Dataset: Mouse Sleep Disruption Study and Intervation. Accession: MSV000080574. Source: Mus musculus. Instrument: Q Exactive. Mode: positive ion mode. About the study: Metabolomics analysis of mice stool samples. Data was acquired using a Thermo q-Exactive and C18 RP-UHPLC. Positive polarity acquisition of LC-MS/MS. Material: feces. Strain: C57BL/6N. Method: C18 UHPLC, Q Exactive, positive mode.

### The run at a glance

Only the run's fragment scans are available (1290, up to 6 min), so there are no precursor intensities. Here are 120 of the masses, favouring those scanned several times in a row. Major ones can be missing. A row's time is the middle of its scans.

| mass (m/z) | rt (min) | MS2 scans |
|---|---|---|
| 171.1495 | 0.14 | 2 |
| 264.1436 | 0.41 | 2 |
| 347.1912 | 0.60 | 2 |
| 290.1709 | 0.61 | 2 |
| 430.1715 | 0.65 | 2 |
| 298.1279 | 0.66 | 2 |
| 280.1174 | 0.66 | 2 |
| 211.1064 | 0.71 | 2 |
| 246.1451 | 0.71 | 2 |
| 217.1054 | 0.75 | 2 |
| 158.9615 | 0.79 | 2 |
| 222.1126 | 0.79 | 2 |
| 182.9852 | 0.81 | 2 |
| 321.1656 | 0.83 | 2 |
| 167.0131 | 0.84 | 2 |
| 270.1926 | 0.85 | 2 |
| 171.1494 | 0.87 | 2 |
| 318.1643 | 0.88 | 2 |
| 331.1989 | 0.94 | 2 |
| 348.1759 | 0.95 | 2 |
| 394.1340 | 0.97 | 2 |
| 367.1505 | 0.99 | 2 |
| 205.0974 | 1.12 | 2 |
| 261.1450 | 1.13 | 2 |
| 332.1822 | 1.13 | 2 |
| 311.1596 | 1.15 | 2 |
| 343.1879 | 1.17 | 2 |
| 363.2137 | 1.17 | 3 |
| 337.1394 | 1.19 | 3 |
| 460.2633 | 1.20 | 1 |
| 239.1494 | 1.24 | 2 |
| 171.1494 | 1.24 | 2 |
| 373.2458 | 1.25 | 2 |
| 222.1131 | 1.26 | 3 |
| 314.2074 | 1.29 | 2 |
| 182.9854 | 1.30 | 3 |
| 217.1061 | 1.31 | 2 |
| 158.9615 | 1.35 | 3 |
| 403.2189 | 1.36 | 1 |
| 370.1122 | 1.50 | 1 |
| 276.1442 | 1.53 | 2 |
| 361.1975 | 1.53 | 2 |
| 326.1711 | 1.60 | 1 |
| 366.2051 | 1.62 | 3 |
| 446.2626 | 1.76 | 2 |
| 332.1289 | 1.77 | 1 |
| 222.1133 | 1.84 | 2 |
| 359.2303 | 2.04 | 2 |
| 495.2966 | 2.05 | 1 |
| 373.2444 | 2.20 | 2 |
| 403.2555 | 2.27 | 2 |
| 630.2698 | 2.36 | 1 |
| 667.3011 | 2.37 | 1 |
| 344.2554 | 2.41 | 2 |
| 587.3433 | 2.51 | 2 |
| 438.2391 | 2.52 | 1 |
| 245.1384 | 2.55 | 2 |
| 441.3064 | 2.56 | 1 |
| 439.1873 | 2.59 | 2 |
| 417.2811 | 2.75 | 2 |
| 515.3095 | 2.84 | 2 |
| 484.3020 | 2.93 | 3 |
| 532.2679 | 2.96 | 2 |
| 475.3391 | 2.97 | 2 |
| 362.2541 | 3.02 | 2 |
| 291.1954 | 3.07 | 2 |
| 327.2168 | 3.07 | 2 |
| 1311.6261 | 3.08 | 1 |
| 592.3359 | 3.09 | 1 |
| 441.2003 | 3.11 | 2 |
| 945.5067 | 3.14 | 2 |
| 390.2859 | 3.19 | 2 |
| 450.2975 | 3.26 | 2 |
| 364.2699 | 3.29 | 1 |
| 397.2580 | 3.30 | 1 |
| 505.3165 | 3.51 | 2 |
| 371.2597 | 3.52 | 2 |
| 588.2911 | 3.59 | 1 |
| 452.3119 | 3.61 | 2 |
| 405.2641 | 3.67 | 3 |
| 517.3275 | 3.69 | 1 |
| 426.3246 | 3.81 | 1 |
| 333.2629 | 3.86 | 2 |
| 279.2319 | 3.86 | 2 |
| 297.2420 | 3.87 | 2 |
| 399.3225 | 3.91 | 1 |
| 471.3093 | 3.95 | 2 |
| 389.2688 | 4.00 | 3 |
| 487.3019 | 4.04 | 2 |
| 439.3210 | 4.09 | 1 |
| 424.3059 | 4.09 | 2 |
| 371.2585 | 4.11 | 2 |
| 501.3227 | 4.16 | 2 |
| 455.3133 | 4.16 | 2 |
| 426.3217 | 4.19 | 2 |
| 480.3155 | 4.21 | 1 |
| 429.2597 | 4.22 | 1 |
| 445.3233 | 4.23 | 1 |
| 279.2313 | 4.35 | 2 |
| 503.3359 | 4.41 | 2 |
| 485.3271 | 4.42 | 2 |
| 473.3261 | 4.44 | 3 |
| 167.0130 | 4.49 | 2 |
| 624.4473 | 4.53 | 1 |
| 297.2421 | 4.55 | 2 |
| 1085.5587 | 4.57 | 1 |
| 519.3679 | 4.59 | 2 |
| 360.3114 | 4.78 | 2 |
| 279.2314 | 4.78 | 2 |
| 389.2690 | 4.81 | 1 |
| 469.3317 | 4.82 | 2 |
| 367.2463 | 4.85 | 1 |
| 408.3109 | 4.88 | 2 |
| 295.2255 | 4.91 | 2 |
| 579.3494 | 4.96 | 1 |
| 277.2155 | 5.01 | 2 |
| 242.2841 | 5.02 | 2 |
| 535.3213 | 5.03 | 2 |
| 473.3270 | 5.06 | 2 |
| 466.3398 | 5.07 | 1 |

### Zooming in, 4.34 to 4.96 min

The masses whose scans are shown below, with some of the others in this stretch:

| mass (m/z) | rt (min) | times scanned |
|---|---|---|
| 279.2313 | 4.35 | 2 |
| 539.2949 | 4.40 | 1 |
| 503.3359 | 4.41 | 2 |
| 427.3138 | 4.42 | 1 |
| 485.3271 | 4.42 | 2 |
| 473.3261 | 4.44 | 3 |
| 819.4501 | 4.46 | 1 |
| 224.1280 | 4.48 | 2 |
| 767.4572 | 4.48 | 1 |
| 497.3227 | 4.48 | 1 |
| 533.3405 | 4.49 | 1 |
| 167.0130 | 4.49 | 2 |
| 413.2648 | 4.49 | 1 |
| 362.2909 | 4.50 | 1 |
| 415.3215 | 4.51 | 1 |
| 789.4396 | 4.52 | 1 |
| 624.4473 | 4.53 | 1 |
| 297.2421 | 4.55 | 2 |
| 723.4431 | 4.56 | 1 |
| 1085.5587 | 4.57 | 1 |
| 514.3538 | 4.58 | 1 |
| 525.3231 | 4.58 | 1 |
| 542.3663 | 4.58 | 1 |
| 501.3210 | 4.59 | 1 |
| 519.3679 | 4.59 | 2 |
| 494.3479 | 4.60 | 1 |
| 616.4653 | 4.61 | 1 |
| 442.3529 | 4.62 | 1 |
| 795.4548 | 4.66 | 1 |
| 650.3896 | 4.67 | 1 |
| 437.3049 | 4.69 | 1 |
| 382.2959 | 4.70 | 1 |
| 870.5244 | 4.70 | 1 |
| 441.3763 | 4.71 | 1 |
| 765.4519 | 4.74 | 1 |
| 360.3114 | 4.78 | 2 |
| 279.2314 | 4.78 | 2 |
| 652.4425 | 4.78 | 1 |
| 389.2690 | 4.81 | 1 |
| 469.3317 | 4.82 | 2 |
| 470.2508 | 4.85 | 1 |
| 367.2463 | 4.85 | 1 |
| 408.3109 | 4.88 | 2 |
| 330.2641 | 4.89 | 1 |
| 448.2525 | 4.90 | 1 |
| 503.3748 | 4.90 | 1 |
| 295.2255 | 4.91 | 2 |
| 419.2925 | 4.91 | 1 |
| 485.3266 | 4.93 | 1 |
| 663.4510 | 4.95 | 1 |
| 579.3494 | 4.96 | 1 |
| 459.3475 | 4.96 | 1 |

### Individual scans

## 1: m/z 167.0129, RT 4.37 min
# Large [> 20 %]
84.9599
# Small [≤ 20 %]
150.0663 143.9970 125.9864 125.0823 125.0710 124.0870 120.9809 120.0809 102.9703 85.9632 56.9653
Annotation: Probably not a sample metabolite as such: calcium adduct ion, CaC5H7N2O2+. Estimated probability 0.86.

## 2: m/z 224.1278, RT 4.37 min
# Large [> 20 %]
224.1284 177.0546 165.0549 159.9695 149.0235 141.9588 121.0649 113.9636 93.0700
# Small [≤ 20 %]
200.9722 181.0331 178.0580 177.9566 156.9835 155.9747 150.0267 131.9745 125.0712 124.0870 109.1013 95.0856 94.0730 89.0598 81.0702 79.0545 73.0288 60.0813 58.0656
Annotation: Tentative composition C12H18NO3+. This scan alone may not settle the call. Much of the strong signal is not assigned to this ion.

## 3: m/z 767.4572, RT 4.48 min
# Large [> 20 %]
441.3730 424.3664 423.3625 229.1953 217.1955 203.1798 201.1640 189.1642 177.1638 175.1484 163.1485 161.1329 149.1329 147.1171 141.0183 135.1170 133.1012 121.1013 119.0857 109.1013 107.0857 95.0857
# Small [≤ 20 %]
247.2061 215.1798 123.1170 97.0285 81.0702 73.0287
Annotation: Peaks explained: 423.3625 C30H47O+, 141.0183 C6H5O4+, 109.1013 C8H13+, 95.0857 C7H11+. [M+H]+ of C41H66O13; probably Soyasaponin IV, CC1(C)CC(O)C2(C)CCC3(C)C(=CCC4C5(C)CCC(OC6OC(C(=O)O)C(O)C(O)C6OC6OCC(O)C(O)C6O)C(C)(CO)C5CCC43C)C2C1 or a near isomer. Estimated probability 0.89. Likely class: Prenol lipids.
Ranked candidates for C41H66O13 [M+H]+: Soyasaponin IV, CC1(C)CC(O)C2(C)CCC3(C)C(=CCC4C5(C)CCC(OC6OC(C(=O)O)C(O)C(O)C6OC6OCC(O)C(O)C6O)C(C)(CO)C5CCC43C)C2C1: 18%; not listed: 82%

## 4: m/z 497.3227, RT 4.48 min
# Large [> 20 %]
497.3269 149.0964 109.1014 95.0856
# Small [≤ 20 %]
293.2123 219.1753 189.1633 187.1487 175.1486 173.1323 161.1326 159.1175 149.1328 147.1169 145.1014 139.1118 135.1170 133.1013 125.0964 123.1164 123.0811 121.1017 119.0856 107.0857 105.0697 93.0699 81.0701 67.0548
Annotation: Assigned ions: 149.0964 C10H13O+, 95.0856 C7H11+. Ion C29H46NaO5+, likely [M+Na]+ of C29H46O5; structure open. Estimated probability 0.76.

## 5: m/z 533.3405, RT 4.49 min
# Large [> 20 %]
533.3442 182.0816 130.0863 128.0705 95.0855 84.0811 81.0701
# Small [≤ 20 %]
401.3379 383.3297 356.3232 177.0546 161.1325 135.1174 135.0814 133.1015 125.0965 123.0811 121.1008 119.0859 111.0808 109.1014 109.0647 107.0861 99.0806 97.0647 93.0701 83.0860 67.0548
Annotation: Tentative formulas, best first: C30H49N2O4S+, score 0.32. Low-mass fragments fit 109.1014 C8H13+, 95.0855 C7H11+, 93.0701 C7H9+, 84.0811 C5H10N+, 81.0701 C6H9+. Commonly read as 84.0811 (lysine or pipecolate immonium), though other structures fit.

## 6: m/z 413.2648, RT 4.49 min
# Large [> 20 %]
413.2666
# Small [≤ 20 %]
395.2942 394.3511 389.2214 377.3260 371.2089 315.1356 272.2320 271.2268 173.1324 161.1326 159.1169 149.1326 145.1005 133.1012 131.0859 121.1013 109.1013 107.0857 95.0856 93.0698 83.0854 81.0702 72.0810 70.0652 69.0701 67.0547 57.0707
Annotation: Low-mass fragments fit 133.1012 C10H13+, 107.0857 C8H11+, 95.0856 C7H11+, 81.0702 C6H9+, 72.0810 C4H10N+.

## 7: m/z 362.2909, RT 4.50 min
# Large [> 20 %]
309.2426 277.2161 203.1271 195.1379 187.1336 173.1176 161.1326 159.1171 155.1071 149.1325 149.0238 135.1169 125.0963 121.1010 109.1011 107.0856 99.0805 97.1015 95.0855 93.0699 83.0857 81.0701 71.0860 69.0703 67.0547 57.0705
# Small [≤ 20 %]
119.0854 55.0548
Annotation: Assigned ions: 277.2161 C18H29O2+, 187.1336 C10H19O3+, 173.1176 C9H17O3+, 109.1011 C8H13+. Ion C19H40NO5+, likely [M+NH4]+ of C19H36O5; structure open. Estimated probability 0.97. Likely class: Fatty Acyls.

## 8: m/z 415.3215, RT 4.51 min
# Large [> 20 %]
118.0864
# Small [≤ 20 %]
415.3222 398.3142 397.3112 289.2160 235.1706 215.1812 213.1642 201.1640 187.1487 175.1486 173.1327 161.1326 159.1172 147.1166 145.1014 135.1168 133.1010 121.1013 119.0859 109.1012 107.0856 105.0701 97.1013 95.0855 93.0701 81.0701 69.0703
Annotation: Ion formula C27H43O3+; adduct and structure open. This scan alone may not settle the call. Much of the strong signal is not assigned to this ion.

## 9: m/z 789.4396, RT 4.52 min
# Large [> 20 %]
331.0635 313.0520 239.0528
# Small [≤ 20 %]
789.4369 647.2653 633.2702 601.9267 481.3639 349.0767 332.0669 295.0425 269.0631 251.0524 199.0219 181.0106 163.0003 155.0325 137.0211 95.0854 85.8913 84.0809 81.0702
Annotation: Appears at about the same time as scan 3, and the two masses fit one molecule, C41H66O13, as [M+H]+ there and [M+Na]+ here. That would make the ion C41H66NaO13+.

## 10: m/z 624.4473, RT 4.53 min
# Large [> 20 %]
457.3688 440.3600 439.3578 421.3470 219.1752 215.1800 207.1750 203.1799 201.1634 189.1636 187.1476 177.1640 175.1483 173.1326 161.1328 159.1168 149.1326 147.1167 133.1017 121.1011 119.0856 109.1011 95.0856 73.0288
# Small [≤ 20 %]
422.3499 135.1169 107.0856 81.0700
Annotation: Fragment formulas: 457.3688 C30H49O3+, 189.1636 C14H21+. Ion C35H62NO8+, likely [M+NH4]+ of C35H58O8; structure open. Estimated probability 0.99. Likely class: Prenol lipids.
Ranked candidates for C35H58O8 [M+NH4]+: CC1(C)CC2C3=CCC4C5(C)CCC(O)C(C)(CO)C5CCC4(C)C3(C)CCC2(C)C(OC2OCC(O)C(O)C2O)C1O: 13%; CC1(C)CC2C3=CCC4C5(C)CCC(O)C(C)(CO)C5CCC4(C)C3(C)CCC2(C)C(O)C1OC1OCC(O)C(O)C1O: 5%; not listed: 82%

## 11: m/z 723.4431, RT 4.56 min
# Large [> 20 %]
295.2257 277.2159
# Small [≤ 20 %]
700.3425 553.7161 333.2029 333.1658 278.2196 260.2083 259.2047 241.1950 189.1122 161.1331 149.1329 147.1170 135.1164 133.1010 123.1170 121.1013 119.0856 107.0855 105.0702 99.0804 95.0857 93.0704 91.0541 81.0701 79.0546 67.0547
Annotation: Tentative formulas, best first: C38H63N2O11+, score 0.10. Low-mass fragments fit 161.1331 C12H17+, 149.1329 C11H17+, 95.0857 C7H11+, 93.0704 C7H9+, 67.0547 C5H7+.

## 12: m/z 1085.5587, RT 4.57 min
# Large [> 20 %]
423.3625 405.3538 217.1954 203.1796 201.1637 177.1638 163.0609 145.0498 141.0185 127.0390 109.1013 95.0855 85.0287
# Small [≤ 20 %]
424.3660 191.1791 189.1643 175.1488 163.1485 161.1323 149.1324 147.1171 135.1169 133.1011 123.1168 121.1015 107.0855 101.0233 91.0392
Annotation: Fragment formulas: 423.3625 C30H47O+, 145.0498 C6H9O4+. Ion C54H85O22+, likely [M+H]+ of C54H84O22; structure open. Estimated probability 0.72.
Ranked candidates for C54H84O22 [M+H]+: CC1=C(O)C(=O)CC(OC2CC(C)(C)CC3C4=CCC5C6(C)CCC(OC7OC(C(=O)O)C(O)C(O)C7OC7OC(CO)C(O)C(O)C7OC7OC(CO)C(O)C(O)C7O)C(C)(CO)C6CCC5(C)C4(C)CCC23C)O1: 23%; CC1=C(O)C(=O)CC(OC23CCC(C)(C)CC2C2=CCC4C5(C)CCC(OC6OC(C(=O)O)C(O)C(O)C6OC6OC(CO)C(O)C(O)C6OC6OC(CO)C(O)C(O)C6O)C(C)(CO)C5CCC4(C)C2(C)CC3C)O1: 3%; not listed: 74%

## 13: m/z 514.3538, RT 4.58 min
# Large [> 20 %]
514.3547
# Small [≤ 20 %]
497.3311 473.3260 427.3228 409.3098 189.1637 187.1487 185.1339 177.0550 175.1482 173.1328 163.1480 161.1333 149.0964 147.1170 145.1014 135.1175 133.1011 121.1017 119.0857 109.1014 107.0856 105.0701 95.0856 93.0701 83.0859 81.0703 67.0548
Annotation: Tentative composition C28H52NO5S+. This scan alone may not settle the call. Estimated probability 0.76.

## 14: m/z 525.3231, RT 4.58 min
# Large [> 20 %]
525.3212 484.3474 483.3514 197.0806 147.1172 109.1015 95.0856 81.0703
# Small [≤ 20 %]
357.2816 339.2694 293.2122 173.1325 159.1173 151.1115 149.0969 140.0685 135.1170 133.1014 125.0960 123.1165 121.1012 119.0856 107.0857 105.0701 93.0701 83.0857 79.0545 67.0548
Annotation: Low-mass fragments fit 147.1172 C11H15+, 109.1015 C8H13+, 107.0857 C8H11+, 95.0856 C7H11+, 81.0703 C6H9+.

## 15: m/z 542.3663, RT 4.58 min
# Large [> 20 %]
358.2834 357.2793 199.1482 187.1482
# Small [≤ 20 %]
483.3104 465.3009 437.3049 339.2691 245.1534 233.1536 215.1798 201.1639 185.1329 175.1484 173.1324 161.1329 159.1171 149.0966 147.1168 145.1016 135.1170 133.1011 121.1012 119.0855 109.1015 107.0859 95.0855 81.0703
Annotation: Tentative composition C29H52NO8+. This scan alone may not settle the call. Estimated probability 0.65.

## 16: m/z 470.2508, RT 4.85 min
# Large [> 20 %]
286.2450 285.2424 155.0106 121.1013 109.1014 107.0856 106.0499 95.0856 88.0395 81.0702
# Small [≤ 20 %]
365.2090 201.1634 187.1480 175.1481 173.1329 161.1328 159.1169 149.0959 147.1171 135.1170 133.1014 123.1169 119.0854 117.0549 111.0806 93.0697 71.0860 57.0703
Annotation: Fragment formulas: 285.2424 C17H33O3+, 155.0106 C3H8O5P+, 95.0856 C7H11+, 88.0395 C3H6NO2+. Likely the lipid LPS 14:0 (C20H40NO9P, [M+H]+). Estimated probability 0.86.

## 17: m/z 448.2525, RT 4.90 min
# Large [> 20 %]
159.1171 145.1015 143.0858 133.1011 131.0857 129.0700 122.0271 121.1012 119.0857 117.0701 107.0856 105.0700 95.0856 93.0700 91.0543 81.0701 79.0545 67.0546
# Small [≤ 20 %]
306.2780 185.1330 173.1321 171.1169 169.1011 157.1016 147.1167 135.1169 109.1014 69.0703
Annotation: Assigned ions: 122.0271 C3H8NO2S+, 91.0543 C7H7+, 79.0545 C6H7+. Tentative composition C25H38NO4S+. Estimated probability 0.53.

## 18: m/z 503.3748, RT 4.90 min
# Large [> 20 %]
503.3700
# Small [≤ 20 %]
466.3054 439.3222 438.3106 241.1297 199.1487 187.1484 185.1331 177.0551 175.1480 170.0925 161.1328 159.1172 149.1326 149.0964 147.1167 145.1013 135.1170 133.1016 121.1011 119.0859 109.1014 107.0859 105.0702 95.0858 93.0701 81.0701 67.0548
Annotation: Low-mass fragments fit 147.1167 C11H15+, 121.1011 C9H13+, 109.1014 C8H13+, 95.0858 C7H11+, 81.0701 C6H9+.

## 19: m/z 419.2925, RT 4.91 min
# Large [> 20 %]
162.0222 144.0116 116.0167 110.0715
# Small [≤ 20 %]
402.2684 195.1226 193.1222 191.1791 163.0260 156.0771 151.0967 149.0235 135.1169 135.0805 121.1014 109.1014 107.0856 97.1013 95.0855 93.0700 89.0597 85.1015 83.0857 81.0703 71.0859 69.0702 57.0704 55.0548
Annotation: Ion formula C27H40NaO2+; adduct and structure open. Another ion of the same compound would help confirm this. Much of the strong signal is not assigned to this ion.

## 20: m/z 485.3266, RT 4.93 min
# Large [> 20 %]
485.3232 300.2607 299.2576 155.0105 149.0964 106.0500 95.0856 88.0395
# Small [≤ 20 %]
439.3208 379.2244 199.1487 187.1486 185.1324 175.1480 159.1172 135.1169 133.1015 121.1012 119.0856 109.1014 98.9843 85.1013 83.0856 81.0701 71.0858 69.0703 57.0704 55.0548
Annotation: Ion formula C30H45O5+; adduct and structure open. This scan alone may not settle the call. Estimated probability 0.96.

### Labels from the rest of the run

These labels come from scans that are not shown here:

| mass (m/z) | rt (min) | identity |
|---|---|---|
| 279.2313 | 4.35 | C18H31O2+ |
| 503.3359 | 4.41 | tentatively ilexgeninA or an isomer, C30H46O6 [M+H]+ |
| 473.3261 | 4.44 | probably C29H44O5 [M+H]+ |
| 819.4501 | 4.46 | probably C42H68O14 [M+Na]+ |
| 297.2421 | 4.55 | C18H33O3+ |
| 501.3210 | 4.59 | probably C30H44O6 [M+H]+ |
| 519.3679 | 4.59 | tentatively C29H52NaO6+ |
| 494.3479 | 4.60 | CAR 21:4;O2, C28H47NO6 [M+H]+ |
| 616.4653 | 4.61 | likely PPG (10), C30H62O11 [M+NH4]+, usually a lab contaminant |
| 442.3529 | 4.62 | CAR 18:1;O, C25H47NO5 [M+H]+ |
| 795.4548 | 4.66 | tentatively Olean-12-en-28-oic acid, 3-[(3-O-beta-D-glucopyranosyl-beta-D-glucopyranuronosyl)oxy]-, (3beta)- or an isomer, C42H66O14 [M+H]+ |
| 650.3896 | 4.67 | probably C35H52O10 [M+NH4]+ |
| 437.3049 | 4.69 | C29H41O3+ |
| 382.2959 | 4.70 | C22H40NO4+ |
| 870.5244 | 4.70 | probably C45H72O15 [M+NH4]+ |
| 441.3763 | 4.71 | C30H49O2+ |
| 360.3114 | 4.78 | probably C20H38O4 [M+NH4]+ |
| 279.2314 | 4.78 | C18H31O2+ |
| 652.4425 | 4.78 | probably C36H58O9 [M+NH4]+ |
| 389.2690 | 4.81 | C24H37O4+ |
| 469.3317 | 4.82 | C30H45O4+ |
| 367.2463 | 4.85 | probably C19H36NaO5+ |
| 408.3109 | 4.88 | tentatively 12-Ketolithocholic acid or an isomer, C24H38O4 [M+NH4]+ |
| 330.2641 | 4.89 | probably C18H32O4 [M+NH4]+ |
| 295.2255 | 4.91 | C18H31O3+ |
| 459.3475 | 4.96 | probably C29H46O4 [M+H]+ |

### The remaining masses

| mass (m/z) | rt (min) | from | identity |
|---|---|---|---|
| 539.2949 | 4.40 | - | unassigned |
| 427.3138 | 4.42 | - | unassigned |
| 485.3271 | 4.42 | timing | probably [M+H-H2O]+ of the molecule that gives 503.3359 (tentatively ilexgeninA or an isomer) |
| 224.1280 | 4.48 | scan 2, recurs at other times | tentatively C12H18NO3+ (the spectrum may be mixed) (perhaps background, or a peak's tail) |
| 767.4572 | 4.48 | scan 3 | likely Soyasaponin IV or an isomer, C41H66O13 [M+H]+ |
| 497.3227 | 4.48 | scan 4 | probably C29H46O5 [M+Na]+ |
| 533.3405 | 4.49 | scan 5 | unassigned |
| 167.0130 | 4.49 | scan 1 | probably a calcium adduct ion |
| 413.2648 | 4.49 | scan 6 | unassigned |
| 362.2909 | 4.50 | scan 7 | probably C19H36O5 [M+NH4]+ |
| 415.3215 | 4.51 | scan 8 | probably C27H43O3+ (the spectrum may be mixed) |
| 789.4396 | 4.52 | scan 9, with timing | probably [M+Na]+ of the molecule that gives 767.4572 (likely Soyasaponin IV or an isomer) |
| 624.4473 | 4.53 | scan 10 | probably C35H58O8 [M+NH4]+ |
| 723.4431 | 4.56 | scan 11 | unassigned |
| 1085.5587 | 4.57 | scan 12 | probably C54H84O22 [M+H]+ |
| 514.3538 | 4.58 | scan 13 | tentatively C28H52NO5S+ |
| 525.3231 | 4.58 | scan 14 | unassigned |
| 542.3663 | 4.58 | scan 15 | tentatively C29H52NO8+ |
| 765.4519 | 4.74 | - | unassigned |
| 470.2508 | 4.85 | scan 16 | likely LPS 14:0, C20H40NO9P [M+H]+ |
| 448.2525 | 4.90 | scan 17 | tentatively C25H38NO4S+ |
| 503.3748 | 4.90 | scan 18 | unassigned |
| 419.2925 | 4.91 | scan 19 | probably C27H40NaO2+ (the spectrum may be mixed) |
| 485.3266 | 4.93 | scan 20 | probably C30H45O5+ |
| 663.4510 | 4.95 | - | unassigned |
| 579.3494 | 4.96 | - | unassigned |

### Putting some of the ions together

- At 4.41 min, 2 masses probably come from one molecule, tentatively ilexgeninA or an isomer (C30H46O6): 503.3359 [M+H]+ and 485.3271 [M+H-H2O]+.
- At 4.48 min, 2 masses probably come from one molecule, likely Soyasaponin IV or an isomer (C41H66O13): 767.4572 [M+H]+ and 789.4396 [M+Na]+.